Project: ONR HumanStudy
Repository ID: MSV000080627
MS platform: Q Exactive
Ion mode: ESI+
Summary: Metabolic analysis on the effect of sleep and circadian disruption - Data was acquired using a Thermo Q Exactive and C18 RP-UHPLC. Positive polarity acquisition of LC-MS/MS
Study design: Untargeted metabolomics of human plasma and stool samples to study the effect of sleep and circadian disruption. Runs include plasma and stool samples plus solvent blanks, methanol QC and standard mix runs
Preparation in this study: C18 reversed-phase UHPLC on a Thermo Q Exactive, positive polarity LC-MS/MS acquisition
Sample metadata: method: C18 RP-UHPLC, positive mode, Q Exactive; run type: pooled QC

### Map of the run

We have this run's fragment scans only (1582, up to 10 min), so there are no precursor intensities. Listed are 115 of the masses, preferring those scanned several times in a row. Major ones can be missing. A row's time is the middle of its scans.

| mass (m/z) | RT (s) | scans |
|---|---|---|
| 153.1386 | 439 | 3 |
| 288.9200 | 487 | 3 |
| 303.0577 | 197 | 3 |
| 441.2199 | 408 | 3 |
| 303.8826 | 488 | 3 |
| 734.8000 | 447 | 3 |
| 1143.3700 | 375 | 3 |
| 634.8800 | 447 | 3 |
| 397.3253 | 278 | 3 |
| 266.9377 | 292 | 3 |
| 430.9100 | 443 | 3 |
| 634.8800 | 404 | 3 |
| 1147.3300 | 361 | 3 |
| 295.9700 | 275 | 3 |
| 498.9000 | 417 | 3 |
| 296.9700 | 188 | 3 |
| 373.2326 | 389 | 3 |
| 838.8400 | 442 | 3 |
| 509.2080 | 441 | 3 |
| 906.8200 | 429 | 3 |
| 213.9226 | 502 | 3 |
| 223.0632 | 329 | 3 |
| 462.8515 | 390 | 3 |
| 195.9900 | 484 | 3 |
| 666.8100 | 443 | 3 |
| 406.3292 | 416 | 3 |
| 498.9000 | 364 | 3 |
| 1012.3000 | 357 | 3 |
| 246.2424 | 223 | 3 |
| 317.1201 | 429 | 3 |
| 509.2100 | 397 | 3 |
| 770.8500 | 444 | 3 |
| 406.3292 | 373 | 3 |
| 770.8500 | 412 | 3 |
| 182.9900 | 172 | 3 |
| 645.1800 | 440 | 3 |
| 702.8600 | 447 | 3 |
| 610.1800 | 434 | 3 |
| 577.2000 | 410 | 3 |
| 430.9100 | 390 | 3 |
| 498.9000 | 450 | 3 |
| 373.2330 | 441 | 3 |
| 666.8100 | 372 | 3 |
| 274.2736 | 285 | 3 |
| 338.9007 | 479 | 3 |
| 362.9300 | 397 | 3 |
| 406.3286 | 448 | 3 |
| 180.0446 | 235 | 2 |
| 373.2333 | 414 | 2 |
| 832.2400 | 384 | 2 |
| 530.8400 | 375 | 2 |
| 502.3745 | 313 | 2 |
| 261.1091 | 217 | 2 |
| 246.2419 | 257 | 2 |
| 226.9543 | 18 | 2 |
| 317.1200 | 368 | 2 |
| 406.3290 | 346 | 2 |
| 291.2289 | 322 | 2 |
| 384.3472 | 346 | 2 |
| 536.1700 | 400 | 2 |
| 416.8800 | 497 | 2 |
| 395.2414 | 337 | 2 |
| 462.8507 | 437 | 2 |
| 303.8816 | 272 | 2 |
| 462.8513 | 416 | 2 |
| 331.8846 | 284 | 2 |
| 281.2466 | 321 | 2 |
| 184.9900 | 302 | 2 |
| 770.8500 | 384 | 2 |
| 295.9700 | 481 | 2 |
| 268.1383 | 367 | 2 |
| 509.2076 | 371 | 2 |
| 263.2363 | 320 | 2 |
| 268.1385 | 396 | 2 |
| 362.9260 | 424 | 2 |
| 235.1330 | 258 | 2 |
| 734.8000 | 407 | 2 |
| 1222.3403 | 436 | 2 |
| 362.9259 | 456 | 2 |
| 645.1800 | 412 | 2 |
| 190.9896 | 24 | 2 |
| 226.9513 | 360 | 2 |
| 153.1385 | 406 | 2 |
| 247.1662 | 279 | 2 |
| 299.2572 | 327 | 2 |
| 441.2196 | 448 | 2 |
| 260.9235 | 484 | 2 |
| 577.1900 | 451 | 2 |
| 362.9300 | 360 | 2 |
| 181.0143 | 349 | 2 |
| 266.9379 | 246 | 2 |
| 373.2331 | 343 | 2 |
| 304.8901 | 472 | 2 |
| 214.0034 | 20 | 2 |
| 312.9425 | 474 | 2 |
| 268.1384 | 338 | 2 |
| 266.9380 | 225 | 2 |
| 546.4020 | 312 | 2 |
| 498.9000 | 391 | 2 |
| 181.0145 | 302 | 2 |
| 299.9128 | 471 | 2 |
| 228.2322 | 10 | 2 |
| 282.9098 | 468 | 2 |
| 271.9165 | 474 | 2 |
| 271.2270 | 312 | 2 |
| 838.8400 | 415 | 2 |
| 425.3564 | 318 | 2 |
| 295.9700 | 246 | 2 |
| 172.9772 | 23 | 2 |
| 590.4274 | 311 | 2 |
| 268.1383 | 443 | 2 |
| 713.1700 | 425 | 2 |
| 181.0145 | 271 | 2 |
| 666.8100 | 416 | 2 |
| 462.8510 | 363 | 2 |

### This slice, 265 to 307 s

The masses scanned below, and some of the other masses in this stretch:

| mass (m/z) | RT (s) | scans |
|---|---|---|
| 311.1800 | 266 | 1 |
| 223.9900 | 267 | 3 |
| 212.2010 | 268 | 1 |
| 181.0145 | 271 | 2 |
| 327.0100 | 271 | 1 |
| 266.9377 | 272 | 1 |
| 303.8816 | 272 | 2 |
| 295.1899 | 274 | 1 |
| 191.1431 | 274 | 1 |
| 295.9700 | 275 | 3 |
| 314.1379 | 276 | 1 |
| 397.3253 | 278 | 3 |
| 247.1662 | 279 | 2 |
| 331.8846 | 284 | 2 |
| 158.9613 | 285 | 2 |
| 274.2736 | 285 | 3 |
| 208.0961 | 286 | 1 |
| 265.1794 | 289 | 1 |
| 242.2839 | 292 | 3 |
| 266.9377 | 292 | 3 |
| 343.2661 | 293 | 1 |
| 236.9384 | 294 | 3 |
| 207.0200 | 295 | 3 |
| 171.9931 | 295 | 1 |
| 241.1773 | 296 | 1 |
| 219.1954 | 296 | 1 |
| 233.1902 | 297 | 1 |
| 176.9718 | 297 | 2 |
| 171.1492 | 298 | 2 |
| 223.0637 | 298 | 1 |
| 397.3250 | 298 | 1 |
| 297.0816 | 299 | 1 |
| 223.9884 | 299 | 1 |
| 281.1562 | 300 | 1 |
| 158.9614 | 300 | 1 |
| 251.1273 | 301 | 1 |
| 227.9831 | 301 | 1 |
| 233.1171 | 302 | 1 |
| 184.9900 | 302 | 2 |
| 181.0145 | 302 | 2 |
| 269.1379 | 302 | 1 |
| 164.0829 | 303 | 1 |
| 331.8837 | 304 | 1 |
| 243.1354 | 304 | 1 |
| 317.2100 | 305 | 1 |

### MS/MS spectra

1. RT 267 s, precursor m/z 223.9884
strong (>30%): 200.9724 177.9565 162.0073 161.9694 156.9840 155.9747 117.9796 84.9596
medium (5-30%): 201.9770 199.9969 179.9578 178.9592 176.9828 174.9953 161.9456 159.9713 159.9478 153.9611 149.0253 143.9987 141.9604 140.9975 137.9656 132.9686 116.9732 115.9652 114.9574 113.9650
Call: Likely inorganic or metal-containing ion. A better scan would help confirm this.

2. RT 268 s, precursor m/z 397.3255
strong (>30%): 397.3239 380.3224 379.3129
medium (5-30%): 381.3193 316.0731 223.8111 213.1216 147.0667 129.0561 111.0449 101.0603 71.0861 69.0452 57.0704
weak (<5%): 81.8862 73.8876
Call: Ranked ion formulas (unconfirmed): C23H45N2OS+, score 0.19. Precursor loses H2O to 379.3129.

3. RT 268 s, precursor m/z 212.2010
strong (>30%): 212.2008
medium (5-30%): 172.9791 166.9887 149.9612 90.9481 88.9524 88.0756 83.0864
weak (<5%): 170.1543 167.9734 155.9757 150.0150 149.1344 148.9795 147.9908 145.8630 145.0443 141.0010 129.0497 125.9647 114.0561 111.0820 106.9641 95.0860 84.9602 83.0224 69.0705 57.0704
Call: C13H26NO+; most likely C13H25NO as [M+H]+. No structure assigned.

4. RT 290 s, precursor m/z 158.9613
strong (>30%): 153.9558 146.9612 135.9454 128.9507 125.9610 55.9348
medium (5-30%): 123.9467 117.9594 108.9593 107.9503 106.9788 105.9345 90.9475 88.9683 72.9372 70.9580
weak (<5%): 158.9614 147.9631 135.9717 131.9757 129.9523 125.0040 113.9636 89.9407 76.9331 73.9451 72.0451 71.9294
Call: Likely salt cluster ion.

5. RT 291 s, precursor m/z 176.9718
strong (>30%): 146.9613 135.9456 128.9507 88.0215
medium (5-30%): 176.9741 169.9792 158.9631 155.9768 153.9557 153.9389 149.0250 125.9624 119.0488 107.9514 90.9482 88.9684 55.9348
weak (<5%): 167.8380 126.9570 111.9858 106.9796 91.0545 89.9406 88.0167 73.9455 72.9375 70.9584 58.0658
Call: Likely inorganic or metal-containing ion.

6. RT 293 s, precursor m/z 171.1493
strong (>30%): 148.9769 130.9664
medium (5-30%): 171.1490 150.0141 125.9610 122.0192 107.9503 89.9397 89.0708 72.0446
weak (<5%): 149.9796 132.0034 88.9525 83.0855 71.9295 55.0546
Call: Best ion formula, uncertain: C9H19N2O+. Some main peaks are unassigned, so the spectrum may be mixed.

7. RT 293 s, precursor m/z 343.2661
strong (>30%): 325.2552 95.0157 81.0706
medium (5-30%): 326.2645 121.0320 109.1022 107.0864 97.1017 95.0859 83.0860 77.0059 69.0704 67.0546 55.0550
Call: Best ion formula, uncertain: C20H39O2S+.
Ranked candidates for C20H38O2S [M+H]+:
- 0.16 CCCCCC=CCC=CCCCCCCCCS(=O)CCO (in silico)
- 0.84 none of these
Fragment ions:
- 325.2552 C20H37OS+
- 121.0320 C4H9O2S+
- 109.1022 C8H13+
- 107.0864 C8H11+
- 97.1017 C7H13+
- 95.0859 C7H11+
- 95.0157 C2H7O2S+
- 83.0860 C6H11+
- 81.0706 C6H9+
- 77.0059 C2H5OS+
- 69.0704 C5H9+
- 67.0546 C5H7+
- 55.0550 C4H7+

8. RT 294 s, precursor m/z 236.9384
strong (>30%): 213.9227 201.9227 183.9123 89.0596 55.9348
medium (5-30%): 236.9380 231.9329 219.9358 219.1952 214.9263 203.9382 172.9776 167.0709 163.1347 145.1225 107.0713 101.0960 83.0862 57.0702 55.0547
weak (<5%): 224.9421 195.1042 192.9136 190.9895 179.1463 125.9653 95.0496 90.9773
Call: Likely inorganic or metal-containing ion. A better scan would help confirm this.

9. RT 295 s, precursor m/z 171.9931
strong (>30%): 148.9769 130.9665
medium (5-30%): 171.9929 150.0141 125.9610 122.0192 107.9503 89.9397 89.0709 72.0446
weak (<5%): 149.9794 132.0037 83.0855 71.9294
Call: Likely inorganic or metal-containing ion.

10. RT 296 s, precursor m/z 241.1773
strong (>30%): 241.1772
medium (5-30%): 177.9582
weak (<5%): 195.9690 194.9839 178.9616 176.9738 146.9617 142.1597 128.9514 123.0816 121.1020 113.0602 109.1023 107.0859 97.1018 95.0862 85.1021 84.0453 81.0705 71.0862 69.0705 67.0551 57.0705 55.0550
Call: The ion is C12H26NaO3+. This ion alone may not settle the call.

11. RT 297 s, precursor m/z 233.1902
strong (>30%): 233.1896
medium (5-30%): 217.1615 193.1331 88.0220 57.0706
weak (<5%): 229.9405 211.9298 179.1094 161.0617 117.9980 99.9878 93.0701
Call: Not annotated.

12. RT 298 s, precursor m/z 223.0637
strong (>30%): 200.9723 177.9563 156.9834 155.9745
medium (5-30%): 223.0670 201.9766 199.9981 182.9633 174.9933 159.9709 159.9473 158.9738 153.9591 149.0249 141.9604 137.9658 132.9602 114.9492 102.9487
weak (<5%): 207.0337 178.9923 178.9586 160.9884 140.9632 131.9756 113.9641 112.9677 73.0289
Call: Likely inorganic or metal-containing ion.

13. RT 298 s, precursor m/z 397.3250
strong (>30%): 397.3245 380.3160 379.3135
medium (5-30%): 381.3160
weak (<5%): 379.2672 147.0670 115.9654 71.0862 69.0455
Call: Ranked ion formulas (unconfirmed): C26H41N2O+, score 0.54. If right, neutral C26H40N2O, [M+H]+. Under C26H41N2O+: assigned product ions: 379.3135 C26H39N2+, 69.0455 C3H5N2+. Precursor loses H2O to 379.3135.

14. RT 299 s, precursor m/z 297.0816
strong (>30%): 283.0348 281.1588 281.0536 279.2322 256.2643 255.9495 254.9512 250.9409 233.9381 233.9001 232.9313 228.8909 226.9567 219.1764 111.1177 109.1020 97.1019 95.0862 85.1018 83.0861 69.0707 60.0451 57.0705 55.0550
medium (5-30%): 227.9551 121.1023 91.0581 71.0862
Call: No confident match or formula.

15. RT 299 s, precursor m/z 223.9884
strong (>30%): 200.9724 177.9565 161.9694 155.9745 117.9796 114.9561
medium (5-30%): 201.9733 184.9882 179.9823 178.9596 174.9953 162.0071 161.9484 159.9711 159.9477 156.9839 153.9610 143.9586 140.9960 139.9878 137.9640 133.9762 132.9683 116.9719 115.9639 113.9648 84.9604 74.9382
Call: Likely inorganic or metal-containing ion. A better scan would help confirm this.

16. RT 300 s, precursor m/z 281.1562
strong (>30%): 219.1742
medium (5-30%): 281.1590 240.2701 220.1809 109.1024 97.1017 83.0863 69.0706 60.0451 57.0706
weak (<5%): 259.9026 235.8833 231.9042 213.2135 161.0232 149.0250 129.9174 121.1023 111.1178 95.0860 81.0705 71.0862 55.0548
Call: Ranked ion formulas (unconfirmed): C16H25O2S+, score 0.73. Under C16H25O2S+: assigned ions: 219.1742 C15H23O+, 121.1023 C9H13+, 111.1178 C8H15+, 109.1024 C8H13+, 97.1017 C7H13+, 95.0860 C7H11+, 83.0863 C6H11+, 81.0705 C6H9+, 71.0862 C5H11+, 69.0706 C5H9+, 57.0706 C4H9+.

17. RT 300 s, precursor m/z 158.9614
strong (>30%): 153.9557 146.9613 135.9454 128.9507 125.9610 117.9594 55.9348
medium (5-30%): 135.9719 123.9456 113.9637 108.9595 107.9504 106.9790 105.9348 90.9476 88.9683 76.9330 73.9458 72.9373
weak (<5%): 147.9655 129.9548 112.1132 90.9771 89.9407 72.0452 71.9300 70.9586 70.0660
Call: Likely salt cluster ion.

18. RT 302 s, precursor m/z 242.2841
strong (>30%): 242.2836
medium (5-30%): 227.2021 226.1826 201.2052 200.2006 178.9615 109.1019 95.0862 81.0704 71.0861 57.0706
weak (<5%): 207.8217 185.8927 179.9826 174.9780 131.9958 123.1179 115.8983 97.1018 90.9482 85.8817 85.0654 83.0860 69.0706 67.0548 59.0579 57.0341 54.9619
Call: Best ion formula, uncertain: C16H36N+.

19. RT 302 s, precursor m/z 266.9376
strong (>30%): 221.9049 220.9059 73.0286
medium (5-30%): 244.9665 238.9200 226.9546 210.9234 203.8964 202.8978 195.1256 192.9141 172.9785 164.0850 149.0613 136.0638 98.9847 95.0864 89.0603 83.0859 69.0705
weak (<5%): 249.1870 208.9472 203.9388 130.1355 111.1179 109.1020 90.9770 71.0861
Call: Likely inorganic or metal-containing ion.

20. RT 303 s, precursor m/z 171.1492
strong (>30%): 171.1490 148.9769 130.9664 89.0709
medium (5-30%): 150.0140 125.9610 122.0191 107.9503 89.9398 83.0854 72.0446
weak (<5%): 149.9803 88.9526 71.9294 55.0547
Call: Best ion formula, uncertain: C9H19N2O+. Some main peaks are unassigned, so the spectrum may be mixed.

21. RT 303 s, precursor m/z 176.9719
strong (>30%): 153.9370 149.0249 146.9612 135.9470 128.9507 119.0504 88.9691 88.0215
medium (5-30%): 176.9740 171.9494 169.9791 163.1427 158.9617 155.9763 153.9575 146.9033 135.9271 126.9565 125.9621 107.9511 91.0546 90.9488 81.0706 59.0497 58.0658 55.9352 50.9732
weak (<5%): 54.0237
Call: Likely inorganic or metal-containing ion.

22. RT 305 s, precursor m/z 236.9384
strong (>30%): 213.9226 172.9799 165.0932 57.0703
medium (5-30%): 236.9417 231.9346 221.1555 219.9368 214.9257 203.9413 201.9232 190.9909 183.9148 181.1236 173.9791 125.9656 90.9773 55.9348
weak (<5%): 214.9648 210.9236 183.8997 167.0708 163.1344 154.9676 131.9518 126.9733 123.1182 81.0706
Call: Likely inorganic or metal-containing ion. A better scan would help confirm this.

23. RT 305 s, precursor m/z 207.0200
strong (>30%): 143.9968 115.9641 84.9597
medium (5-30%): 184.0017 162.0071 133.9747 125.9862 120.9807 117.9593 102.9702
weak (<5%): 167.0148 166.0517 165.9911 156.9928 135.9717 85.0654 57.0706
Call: Likely inorganic or metal-containing ion.

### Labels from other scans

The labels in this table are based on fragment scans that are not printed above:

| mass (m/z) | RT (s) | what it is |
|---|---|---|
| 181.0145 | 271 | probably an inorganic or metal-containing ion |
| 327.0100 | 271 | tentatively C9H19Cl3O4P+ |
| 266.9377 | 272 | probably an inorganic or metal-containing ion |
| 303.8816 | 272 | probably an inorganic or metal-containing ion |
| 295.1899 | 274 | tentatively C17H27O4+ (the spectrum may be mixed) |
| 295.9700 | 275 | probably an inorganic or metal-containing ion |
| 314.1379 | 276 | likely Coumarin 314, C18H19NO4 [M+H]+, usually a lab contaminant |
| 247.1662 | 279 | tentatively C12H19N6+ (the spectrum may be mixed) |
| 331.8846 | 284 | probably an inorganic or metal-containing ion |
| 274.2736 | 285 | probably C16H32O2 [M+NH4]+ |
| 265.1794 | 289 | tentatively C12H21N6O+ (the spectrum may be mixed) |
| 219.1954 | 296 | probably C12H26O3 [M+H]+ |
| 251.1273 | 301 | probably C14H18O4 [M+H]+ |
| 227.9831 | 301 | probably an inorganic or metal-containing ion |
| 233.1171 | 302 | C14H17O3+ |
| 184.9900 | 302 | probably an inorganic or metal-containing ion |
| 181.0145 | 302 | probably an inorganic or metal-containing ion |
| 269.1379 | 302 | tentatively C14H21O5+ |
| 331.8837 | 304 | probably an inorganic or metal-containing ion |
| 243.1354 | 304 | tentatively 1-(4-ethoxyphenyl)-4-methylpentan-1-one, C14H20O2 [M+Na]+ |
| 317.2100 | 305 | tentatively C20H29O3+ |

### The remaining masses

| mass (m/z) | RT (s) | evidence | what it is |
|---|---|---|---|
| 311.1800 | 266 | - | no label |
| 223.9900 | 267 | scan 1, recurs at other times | probably an inorganic or metal-containing ion (perhaps background, or a peak's tail) |
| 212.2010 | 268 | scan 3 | probably C13H25NO [M+H]+ |
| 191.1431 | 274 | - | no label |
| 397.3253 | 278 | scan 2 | no label |
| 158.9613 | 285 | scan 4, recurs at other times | probably a salt cluster ion (perhaps background, or a peak's tail) |
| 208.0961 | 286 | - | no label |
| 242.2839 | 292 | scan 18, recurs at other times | tentatively C16H36N+ (perhaps background, or a peak's tail) |
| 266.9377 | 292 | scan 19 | probably an inorganic or metal-containing ion |
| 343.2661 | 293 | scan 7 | tentatively C20H39O2S+ |
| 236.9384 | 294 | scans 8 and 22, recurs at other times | probably an inorganic or metal-containing ion (perhaps background, or a peak's tail) |
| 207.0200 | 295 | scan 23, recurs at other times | probably an inorganic or metal-containing ion (perhaps background, or a peak's tail) |
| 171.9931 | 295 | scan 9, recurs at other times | probably an inorganic or metal-containing ion (perhaps background, or a peak's tail) |
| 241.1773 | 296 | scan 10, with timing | probably [M+Na]+ of the molecule that gives 219.1954 (C12H26O3) |
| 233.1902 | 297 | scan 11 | no label |
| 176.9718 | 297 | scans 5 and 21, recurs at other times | probably an inorganic or metal-containing ion (perhaps background, or a peak's tail) |
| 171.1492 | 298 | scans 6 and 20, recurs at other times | tentatively C9H19N2O+ (the spectrum may be mixed) (perhaps background, or a peak's tail) |
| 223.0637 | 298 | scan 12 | probably an inorganic or metal-containing ion |
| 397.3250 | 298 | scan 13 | no label |
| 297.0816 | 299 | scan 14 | no label |
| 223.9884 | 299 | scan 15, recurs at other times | probably an inorganic or metal-containing ion (perhaps background, or a peak's tail) |
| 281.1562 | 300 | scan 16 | no label |
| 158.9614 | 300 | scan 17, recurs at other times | probably a salt cluster ion (perhaps background, or a peak's tail) |
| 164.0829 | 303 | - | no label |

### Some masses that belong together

- At 296 s, 2 masses probably come from one molecule, C12H26O3: 219.1954 [M+H]+ and 241.1773 [M+Na]+.